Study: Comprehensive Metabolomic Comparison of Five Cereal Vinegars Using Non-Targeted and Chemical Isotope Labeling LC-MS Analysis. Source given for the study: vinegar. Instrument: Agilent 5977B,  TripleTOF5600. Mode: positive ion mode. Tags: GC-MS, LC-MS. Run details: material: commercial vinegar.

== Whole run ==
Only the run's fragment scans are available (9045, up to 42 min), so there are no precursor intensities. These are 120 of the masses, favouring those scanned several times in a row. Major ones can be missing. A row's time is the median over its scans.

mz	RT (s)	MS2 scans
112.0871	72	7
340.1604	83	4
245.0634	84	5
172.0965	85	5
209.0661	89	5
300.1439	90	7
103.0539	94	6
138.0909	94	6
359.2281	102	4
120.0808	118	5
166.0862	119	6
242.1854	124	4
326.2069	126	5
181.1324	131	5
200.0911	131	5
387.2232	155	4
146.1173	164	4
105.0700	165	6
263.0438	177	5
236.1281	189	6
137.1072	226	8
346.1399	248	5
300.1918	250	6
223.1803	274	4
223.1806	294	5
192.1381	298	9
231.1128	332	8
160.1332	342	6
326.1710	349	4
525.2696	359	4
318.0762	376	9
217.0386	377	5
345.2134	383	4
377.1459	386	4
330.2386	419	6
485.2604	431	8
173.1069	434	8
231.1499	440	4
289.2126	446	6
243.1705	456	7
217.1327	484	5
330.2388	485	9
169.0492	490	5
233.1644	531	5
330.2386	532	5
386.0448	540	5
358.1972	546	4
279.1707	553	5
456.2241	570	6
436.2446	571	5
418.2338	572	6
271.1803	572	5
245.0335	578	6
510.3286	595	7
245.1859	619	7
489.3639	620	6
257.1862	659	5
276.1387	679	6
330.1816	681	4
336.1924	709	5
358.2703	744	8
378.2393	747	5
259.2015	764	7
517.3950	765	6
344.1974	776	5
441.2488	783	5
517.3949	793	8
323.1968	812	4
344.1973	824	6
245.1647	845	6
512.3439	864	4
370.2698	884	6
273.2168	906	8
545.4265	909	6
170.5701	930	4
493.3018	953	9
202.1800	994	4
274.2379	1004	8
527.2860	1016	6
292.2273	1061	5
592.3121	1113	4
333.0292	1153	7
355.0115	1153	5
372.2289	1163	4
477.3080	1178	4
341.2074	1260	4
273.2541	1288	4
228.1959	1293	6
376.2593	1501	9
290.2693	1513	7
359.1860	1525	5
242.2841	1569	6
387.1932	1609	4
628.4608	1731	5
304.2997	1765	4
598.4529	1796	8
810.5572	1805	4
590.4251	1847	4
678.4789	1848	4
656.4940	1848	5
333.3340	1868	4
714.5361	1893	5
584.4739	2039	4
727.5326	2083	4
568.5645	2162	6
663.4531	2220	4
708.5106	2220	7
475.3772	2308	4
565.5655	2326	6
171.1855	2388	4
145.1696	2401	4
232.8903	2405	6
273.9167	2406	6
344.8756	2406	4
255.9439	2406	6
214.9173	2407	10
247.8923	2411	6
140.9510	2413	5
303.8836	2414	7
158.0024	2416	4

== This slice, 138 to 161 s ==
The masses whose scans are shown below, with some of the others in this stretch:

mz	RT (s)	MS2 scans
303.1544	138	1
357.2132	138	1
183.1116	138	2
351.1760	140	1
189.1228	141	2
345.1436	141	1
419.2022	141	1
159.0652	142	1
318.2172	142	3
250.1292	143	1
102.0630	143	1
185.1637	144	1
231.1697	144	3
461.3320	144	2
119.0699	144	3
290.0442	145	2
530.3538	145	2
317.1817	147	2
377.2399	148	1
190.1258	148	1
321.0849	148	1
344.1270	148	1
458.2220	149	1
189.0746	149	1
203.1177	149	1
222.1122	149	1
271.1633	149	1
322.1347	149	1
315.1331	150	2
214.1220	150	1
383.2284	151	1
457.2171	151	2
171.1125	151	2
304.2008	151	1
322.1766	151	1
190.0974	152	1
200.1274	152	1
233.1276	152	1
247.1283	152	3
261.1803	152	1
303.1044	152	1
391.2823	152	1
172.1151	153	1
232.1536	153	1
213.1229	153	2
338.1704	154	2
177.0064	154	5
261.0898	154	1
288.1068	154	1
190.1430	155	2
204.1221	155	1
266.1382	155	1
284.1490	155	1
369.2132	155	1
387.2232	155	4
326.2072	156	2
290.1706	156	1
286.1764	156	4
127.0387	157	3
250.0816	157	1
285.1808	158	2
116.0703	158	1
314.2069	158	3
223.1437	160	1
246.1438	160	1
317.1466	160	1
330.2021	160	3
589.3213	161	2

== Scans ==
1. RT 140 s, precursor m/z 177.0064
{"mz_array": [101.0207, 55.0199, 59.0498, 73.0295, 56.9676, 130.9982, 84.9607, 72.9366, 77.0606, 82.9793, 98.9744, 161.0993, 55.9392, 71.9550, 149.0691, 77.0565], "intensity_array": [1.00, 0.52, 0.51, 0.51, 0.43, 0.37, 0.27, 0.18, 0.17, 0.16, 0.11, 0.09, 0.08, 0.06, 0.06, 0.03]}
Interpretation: Reads as inorganic or metal-containing ion. This scan alone may not settle the call. Estimated probability 0.78.

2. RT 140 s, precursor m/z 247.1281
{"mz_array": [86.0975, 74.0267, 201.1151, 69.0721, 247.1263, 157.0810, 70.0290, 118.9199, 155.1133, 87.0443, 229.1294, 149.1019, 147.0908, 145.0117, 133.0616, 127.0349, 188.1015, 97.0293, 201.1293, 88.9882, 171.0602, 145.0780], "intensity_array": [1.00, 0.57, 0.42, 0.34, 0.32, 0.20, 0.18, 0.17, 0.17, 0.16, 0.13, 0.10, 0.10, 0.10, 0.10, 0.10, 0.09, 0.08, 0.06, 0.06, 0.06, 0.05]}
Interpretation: Ion C10H19N2O5+, likely [M+H]+ of C10H18N2O5; structure open.

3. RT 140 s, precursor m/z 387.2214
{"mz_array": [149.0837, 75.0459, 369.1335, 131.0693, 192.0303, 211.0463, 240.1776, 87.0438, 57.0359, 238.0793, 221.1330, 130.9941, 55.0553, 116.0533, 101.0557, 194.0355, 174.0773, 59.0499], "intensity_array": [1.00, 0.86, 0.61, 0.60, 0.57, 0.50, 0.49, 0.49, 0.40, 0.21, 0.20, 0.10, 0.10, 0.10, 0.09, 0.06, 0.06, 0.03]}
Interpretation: Ion formula probably C16H35O10+.

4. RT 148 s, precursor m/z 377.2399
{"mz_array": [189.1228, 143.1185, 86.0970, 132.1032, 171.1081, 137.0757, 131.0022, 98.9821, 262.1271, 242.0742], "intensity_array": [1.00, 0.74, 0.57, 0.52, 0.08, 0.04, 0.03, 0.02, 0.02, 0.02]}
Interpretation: Composition C16H33N4O6+; not identified further. Estimated probability 0.98. Class: Carboxylic acids and derivatives.
Assigned peaks: 86.0970 C5H12N+; 132.1032 C6H14NO2+; 143.1185 C7H15N2O+; 189.1228 C8H17N2O3+

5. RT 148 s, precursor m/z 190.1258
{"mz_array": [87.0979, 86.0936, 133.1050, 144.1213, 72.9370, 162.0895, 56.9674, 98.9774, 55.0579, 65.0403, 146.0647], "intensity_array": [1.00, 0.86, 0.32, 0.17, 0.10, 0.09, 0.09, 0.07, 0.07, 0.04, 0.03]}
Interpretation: Composition C8H17N2O3+; not identified further. What was isolated is the M+1 isotope of that ion.

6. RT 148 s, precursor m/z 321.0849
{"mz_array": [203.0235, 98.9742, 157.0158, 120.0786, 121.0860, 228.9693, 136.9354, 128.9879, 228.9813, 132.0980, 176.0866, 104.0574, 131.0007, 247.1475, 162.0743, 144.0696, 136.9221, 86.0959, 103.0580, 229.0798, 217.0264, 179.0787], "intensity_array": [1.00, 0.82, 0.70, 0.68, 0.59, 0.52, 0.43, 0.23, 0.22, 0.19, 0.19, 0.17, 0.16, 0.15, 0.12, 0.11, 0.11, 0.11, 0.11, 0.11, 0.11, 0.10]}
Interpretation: Fragments with one fitting formula: 121.0860 C5H13O3+, 86.0959 C5H12N+. No confident formula. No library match.

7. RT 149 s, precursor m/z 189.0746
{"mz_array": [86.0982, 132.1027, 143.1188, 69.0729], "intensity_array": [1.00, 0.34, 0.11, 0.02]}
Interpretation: No confident formula. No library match.

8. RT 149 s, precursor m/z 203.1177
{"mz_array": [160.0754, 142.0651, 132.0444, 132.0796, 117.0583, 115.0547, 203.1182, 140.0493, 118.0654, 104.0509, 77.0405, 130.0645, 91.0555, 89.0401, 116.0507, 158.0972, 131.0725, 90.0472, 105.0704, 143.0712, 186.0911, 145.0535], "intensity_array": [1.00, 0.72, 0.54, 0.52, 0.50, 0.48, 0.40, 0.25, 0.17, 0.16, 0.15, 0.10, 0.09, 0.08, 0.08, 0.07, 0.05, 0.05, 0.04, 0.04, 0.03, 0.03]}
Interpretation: Composition C12H15N2O+; not identified further. Estimated probability 1.00.
Assigned peaks: 91.0555 C7H7+; 115.0547 C9H7+ loss of C3H8N2O; 116.0507 C8H6N+ loss of C4H9NO; 117.0583 C8H7N+•; 118.0654 C8H8N+ loss of C4H7NO; 130.0645 C9H8N+ loss of C3H7NO; 132.0444 C8H6NO+ loss of C4H9N; 140.0493 C10H6N+; 142.0651 C10H8N+ loss of C2H7NO; 158.0972 C11H12N+ loss of CH3NO; 160.0754 C10H10NO+ loss of C2H5N; 203.1182 C12H15N2O+ (precursor)

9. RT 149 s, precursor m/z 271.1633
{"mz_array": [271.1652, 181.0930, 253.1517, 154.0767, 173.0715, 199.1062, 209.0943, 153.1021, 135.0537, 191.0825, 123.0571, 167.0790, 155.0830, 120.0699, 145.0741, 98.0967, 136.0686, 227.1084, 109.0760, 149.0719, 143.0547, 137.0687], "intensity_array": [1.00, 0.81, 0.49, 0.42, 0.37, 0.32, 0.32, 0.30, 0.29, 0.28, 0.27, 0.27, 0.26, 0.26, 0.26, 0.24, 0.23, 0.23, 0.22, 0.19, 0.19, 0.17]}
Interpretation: Fragments with one fitting formula: 109.0760 C6H9N2+, 98.0967 C6H12N+. No confident formula. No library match.

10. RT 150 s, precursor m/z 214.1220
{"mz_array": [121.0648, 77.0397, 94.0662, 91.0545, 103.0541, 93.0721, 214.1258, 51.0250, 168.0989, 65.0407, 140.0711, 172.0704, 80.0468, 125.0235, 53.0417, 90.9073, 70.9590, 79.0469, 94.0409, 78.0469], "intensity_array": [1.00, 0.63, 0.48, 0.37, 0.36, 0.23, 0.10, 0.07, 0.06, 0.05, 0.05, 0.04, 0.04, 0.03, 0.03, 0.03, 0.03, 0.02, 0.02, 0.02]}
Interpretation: Ion C14H16NO+, likely [M+H]+ of C14H15NO; structure open. Estimated probability 0.93.
Assigned peaks: 77.0397 C6H5+; 91.0545 C7H7+; 94.0662 C6H8N+; 103.0541 C8H7+; 121.0648 C8H9O+ loss of C6H7N

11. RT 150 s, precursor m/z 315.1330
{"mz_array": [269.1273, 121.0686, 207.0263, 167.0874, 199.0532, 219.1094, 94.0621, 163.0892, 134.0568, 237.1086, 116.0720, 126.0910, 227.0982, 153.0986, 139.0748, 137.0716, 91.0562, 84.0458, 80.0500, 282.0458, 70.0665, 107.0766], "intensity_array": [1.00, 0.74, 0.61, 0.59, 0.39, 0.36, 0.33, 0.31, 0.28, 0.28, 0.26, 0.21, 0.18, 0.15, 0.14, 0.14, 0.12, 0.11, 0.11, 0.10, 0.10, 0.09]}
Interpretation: Ion formula probably C17H19N2O4+.

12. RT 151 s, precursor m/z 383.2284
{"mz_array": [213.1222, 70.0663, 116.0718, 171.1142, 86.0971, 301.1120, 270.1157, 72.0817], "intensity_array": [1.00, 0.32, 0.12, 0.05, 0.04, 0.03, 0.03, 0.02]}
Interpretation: Ion C18H31N4O5+, likely [M+H]+ of C18H30N4O5; structure open. Estimated probability 0.97. Class: Polypeptides.
Assigned peaks: 70.0663 C4H8N+; 86.0971 C5H12N+; 116.0718 C5H10NO2+; 171.1142 C8H15N2O2+; 213.1222 C10H17N2O3+

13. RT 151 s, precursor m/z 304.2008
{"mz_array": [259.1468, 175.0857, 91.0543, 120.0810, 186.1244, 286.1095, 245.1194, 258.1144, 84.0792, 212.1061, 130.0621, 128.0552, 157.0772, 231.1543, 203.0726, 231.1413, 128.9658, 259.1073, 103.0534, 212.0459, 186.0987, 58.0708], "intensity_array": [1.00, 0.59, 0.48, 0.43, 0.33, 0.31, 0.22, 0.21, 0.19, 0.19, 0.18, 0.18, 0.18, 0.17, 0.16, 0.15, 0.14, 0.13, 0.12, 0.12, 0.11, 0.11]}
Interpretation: Fragments with one fitting formula: 120.0810 C8H10N+, 91.0543 C7H7+. Commonly read as 120.0810 (phenylalanine immonium), 91.0543 (benzyl or tropylium), though other structures fit. No confident formula. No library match.

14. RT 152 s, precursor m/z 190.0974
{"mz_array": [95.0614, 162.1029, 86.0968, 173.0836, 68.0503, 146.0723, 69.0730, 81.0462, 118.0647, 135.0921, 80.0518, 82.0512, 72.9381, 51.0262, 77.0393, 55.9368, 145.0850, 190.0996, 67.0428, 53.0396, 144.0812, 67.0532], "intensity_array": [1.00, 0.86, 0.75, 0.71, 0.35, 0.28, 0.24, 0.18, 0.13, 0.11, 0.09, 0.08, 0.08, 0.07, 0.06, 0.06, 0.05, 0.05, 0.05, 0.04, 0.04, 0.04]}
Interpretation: Ion C10H12N3O+, likely [M+H]+ of C10H11N3O; structure open. Estimated probability 0.93.
Assigned peaks: 53.0396 C4H5+; 68.0503 C4H6N+; 77.0393 C6H5+; 95.0614 C5H7N2+ loss of C5H5NO; 118.0647 C8H8N+ loss of C2H4N2O; 135.0921 C8H11N2+ loss of C2HNO; 146.0723 C8H8N3+ loss of C2H4O; 162.1029 C9H12N3+ loss of CO; 190.0996 C10H12N3O+ (precursor)

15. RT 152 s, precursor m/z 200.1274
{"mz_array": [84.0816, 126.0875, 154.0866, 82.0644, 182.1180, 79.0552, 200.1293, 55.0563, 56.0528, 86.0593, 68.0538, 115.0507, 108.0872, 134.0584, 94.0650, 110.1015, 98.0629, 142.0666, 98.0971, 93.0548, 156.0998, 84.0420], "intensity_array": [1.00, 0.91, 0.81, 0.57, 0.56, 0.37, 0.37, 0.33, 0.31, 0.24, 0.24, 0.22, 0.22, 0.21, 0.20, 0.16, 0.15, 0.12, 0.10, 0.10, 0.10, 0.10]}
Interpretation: Precursor loses H2O to 182.1180, C2H6O to 154.0866. Fragments with one fitting formula: 98.0971 C6H12N+, 94.0650 C6H8N+, 93.0548 C3H9O3+, 86.0593 C4H8NO+, 84.0816 C5H10N+, 79.0552 C6H7+. Commonly read as 84.0816 (lysine or pipecolate immonium), though other structures fit. No confident formula. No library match.

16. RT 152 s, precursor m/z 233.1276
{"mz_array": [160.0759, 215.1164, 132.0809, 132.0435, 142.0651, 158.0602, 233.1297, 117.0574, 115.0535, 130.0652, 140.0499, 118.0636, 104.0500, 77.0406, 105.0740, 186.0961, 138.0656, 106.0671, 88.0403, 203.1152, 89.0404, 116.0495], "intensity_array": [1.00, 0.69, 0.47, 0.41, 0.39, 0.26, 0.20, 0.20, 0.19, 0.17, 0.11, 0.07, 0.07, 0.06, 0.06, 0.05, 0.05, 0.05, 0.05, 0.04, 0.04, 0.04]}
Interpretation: Ion C13H17N2O2+, likely [M+H]+ of C13H16N2O2; structure open. Estimated probability 0.92.
Assigned peaks: 88.0403 C3H6NO2+; 104.0500 C7H6N+; 115.0535 C9H7+; 117.0574 C8H7N+•; 130.0652 C9H8N+; 132.0435 C8H6NO+; 132.0809 C9H10N+; 140.0499 C10H6N+; 142.0651 C10H8N+ loss of C3H9NO2; 158.0602 C10H8NO+ loss of C3H9NO; 160.0759 C10H10NO+ loss of C3H7NO; 233.1297 C13H17N2O2+ (precursor)

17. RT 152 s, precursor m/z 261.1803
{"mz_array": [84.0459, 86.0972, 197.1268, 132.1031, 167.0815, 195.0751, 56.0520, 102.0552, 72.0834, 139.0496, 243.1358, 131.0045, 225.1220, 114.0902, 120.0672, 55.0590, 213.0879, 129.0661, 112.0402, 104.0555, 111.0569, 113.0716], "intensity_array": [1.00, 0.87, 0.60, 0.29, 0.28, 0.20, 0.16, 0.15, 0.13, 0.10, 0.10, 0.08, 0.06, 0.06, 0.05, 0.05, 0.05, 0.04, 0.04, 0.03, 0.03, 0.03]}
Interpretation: Fragments with one fitting formula: 132.1031 C6H14NO2+, 102.0552 C4H8NO2+, 86.0972 C5H12N+. Commonly read as 86.0972 (leucine or isoleucine immonium), though other structures fit. No confident formula. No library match.

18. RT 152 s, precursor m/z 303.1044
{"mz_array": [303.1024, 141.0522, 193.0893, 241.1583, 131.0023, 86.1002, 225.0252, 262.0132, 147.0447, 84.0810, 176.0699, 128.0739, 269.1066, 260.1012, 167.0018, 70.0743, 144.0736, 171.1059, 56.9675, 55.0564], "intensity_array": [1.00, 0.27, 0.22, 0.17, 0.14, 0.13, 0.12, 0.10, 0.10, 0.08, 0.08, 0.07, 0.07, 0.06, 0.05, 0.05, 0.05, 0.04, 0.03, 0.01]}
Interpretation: Precursor loses C6H10O5 to 141.0522. Fragments with one fitting formula: 84.0810 C5H10N+. Commonly read as 84.0810 (lysine or pipecolate immonium), though other structures fit. No confident formula. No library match.

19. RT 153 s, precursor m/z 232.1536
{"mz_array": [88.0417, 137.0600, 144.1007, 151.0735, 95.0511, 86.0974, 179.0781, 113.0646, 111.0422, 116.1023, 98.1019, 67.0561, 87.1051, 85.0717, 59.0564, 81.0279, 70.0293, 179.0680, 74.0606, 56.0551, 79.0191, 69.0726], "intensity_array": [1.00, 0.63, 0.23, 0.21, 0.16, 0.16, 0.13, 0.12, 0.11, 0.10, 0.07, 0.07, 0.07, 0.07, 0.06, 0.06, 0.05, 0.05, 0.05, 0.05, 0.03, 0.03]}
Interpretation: Ion formula probably C11H22NO4+. Some main peaks are unassigned, so the spectrum may be mixed.

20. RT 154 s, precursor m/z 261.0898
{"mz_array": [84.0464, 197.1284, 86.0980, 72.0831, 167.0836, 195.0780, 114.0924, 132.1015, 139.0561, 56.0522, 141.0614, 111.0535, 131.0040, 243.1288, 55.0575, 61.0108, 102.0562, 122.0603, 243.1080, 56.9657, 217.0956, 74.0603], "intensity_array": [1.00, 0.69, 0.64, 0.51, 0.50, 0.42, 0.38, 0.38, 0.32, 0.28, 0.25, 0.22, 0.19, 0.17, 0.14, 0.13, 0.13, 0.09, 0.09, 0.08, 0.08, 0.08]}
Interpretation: Ion formula probably C10H17N2O4S+.

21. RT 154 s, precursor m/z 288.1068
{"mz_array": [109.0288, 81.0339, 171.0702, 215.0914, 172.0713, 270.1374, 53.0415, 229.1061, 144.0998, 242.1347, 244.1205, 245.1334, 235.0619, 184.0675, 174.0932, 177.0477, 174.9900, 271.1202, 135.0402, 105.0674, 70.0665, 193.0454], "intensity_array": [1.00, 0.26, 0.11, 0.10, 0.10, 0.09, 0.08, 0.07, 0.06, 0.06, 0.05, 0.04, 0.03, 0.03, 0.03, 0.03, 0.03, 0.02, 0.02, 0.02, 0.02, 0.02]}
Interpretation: Ion formula probably C12H18NO7+. Estimated probability 0.67.
Assigned peaks: 81.0339 C5H5O+; 109.0288 C6H5O2+; 215.0914 C10H15O5+ loss of C2H3NO2; 229.1061 C11H17O5+ loss of CHNO2

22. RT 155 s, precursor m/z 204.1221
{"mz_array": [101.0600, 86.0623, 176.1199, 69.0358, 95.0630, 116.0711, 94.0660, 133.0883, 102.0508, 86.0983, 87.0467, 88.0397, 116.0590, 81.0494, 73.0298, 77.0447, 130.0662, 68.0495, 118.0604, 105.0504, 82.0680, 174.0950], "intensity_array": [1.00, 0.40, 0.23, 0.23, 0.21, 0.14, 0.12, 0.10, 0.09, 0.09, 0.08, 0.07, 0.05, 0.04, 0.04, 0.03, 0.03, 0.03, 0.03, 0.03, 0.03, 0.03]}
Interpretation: Composition C9H18NO4+; not identified further. Estimated probability 0.98. Class: Carboxylic acids and derivatives.
Assigned peaks: 88.0397 C3H6NO2+; 94.0660 C6H8N+; 101.0600 C5H9O2+; 116.0711 C5H10NO2+ loss of C4H8O2; 133.0883 C9H11N+•

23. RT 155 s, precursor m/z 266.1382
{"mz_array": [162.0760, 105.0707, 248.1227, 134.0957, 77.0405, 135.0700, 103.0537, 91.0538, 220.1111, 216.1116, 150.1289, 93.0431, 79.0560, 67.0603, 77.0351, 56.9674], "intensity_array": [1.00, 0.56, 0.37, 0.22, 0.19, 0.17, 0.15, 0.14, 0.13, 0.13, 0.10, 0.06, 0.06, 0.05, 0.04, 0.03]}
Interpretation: Composition C14H20NO4+; not identified further. Another ion of the same compound would help confirm this. Estimated probability 0.98.
Assigned peaks: 91.0538 C7H7+; 103.0537 C8H7+; 105.0707 C8H9+; 134.0957 C9H12N+; 150.1289 C10H16N+; 162.0760 C6H12NO4+; 220.1111 C13H16O3+•

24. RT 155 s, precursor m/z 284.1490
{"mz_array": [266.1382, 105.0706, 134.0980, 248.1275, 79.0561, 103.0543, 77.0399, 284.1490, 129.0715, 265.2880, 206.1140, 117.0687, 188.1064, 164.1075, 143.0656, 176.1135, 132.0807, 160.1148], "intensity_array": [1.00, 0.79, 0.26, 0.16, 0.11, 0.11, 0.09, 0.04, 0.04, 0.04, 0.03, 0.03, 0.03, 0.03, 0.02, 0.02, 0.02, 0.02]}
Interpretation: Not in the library, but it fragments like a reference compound (OCC(O)C(O)C(O)C(CO)NCCc1ccccc1) offset by -2.0157 = -H2. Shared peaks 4, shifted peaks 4. Ion C14H22NO5+, neutral C14H21NO5. Suggests two fewer hydrogens (one more ring or double bond). The formula is firmer than the structure.
Assigned peaks: 103.0543 C8H7+; 105.0706 C8H9+; 132.0807 C9H10N+; 164.1075 C10H14NO+; 248.1275 C14H18NO3+ loss of 2 H2O; 266.1382 C14H20NO4+ loss of H2O; 284.1490 C14H22NO5+ (precursor)

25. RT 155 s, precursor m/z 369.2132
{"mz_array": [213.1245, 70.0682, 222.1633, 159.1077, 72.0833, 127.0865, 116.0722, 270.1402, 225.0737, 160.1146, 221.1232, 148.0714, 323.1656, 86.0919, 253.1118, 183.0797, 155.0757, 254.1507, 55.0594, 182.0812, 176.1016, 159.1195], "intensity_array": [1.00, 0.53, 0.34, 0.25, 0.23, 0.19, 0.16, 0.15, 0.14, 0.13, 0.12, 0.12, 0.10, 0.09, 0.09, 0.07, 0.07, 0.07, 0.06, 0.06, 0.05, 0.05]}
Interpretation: Ion C17H29N4O5+, likely [M+H]+ of C17H28N4O5; structure open. Estimated probability 0.84.
Assigned peaks: 127.0865 C6H11N2O+; 148.0714 C4H10N3O3+; 182.0812 C9H12NO3+; 213.1245 C10H17N2O3+; 222.1633 C14H22O2+•; 225.0737 C9H11N3O4+•; 254.1507 C12H20N3O3+
Possible structures for C17H28N4O5 [M+H]+ (probability): CC(C)C(N)C(=O)NCC(=O)N1CCCC1C(=O)N1CCCC1C(=O)O (in silico): 0.08; CC(C)C(NC(=O)CN)C(=O)N1CCCC1C(=O)N1CCCC1C(=O)O (in silico): 0.04; CC(NC(=O)C(C)(C)N)C(=O)N1CCCC1C(=O)N1CCCC1C(=O)O (in silico): 0.03; not listed: 0.85

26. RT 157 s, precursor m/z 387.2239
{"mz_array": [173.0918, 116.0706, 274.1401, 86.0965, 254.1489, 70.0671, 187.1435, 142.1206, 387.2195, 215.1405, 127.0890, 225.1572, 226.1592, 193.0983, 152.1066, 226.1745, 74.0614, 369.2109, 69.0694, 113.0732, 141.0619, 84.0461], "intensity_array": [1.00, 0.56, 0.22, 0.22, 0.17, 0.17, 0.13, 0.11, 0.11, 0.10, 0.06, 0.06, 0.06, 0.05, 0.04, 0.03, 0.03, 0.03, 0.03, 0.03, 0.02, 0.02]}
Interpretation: Ion C17H31N4O6+, likely [M+H]+ of C17H30N4O6; structure open. Estimated probability 0.98. Class: Polypeptides.
Assigned peaks: 86.0965 C5H12N+; 116.0706 C5H10NO2+; 173.0918 C7H13N2O3+; 187.1435 C9H19N2O2+; 193.0983 C10H13N2O2+; 215.1405 C10H19N2O3+; 225.1572 C7H21N4O4+; 226.1592 C16H20N+; 254.1489 C12H20N3O3+; 274.1401 C11H20N3O5+

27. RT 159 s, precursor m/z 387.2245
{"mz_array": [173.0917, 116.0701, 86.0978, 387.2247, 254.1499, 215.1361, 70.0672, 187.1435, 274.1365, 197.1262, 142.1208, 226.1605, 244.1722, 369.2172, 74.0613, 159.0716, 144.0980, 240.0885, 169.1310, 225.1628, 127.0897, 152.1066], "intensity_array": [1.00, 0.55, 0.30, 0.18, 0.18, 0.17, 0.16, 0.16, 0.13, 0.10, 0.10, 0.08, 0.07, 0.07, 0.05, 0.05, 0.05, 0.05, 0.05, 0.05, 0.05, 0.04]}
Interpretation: Ion C17H31N4O6+, likely [M+H]+ of C17H30N4O6; structure open. Estimated probability 0.97. Class: Polypeptides.
Assigned peaks: 74.0613 C3H8NO+; 116.0701 C5H10NO2+; 152.1066 C9H14NO+; 173.0917 C7H13N2O3+; 187.1435 C9H19N2O2+; 197.1262 C5H17N4O4+; 226.1605 C16H20N+; 240.0885 C11H14NO5+; 254.1499 C12H20N3O3+; 387.2247 C17H31N4O6+ (precursor)

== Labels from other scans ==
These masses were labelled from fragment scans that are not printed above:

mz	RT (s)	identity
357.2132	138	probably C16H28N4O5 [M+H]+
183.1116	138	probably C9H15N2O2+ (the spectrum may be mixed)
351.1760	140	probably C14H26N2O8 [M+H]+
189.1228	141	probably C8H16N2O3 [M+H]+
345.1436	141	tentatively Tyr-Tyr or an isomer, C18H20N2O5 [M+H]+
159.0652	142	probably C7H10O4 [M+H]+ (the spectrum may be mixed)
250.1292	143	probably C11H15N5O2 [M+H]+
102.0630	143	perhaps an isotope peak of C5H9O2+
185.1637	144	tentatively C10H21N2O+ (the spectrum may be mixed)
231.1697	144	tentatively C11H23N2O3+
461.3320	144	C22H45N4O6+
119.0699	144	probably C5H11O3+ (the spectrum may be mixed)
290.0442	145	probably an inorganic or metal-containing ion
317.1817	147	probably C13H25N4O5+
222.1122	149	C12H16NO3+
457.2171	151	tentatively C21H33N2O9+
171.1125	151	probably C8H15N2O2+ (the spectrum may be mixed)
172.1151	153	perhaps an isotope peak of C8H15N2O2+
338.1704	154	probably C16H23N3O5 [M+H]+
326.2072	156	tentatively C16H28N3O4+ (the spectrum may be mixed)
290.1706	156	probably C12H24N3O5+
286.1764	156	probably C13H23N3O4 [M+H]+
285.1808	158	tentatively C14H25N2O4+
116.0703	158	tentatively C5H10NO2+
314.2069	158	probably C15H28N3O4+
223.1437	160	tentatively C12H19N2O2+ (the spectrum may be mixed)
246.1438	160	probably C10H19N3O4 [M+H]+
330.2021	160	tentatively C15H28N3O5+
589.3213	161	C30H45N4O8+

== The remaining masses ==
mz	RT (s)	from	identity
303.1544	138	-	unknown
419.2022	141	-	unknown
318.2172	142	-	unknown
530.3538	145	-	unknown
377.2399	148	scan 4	C16H33N4O6+
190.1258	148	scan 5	perhaps an isotope peak of C8H17N2O3+
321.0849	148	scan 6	unknown
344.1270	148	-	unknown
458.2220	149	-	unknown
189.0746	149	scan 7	unknown
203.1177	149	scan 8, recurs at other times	C12H15N2O+ (perhaps background, or a peak's tail)
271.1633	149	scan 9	unknown
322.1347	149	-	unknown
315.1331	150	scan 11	tentatively C17H19N2O4+
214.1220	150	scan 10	probably C14H15NO [M+H]+
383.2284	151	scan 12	probably C18H30N4O5 [M+H]+
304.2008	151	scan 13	unknown
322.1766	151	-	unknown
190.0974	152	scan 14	probably C10H11N3O [M+H]+
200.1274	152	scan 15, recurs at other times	unknown (perhaps background, or a peak's tail)
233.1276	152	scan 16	probably C13H16N2O2 [M+H]+
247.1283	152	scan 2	probably C10H18N2O5 [M+H]+
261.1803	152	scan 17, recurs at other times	unknown (perhaps background, or a peak's tail)
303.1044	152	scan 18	unknown
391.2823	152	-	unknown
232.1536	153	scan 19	tentatively C11H22NO4+ (the spectrum may be mixed)
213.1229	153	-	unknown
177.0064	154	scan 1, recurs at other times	probably an inorganic or metal-containing ion (perhaps background, or a peak's tail)
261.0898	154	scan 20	tentatively C10H17N2O4S+
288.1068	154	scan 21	tentatively C12H18NO7+
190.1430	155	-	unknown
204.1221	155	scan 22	C9H18NO4+
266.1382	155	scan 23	probably C14H20NO4+
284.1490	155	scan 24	C14H22NO5+
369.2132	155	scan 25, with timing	probably [M+H-H2O]+ of the molecule that gives 387.2232 (C17H30N4O6)
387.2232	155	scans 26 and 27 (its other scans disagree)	probably C17H30N4O6 [M+H]+
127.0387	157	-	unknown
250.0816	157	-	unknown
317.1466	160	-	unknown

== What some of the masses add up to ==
- At 155 s, 2 masses probably come from one molecule, C17H30N4O6: 387.2232 [M+H]+ and 369.2132 [M+H-H2O]+.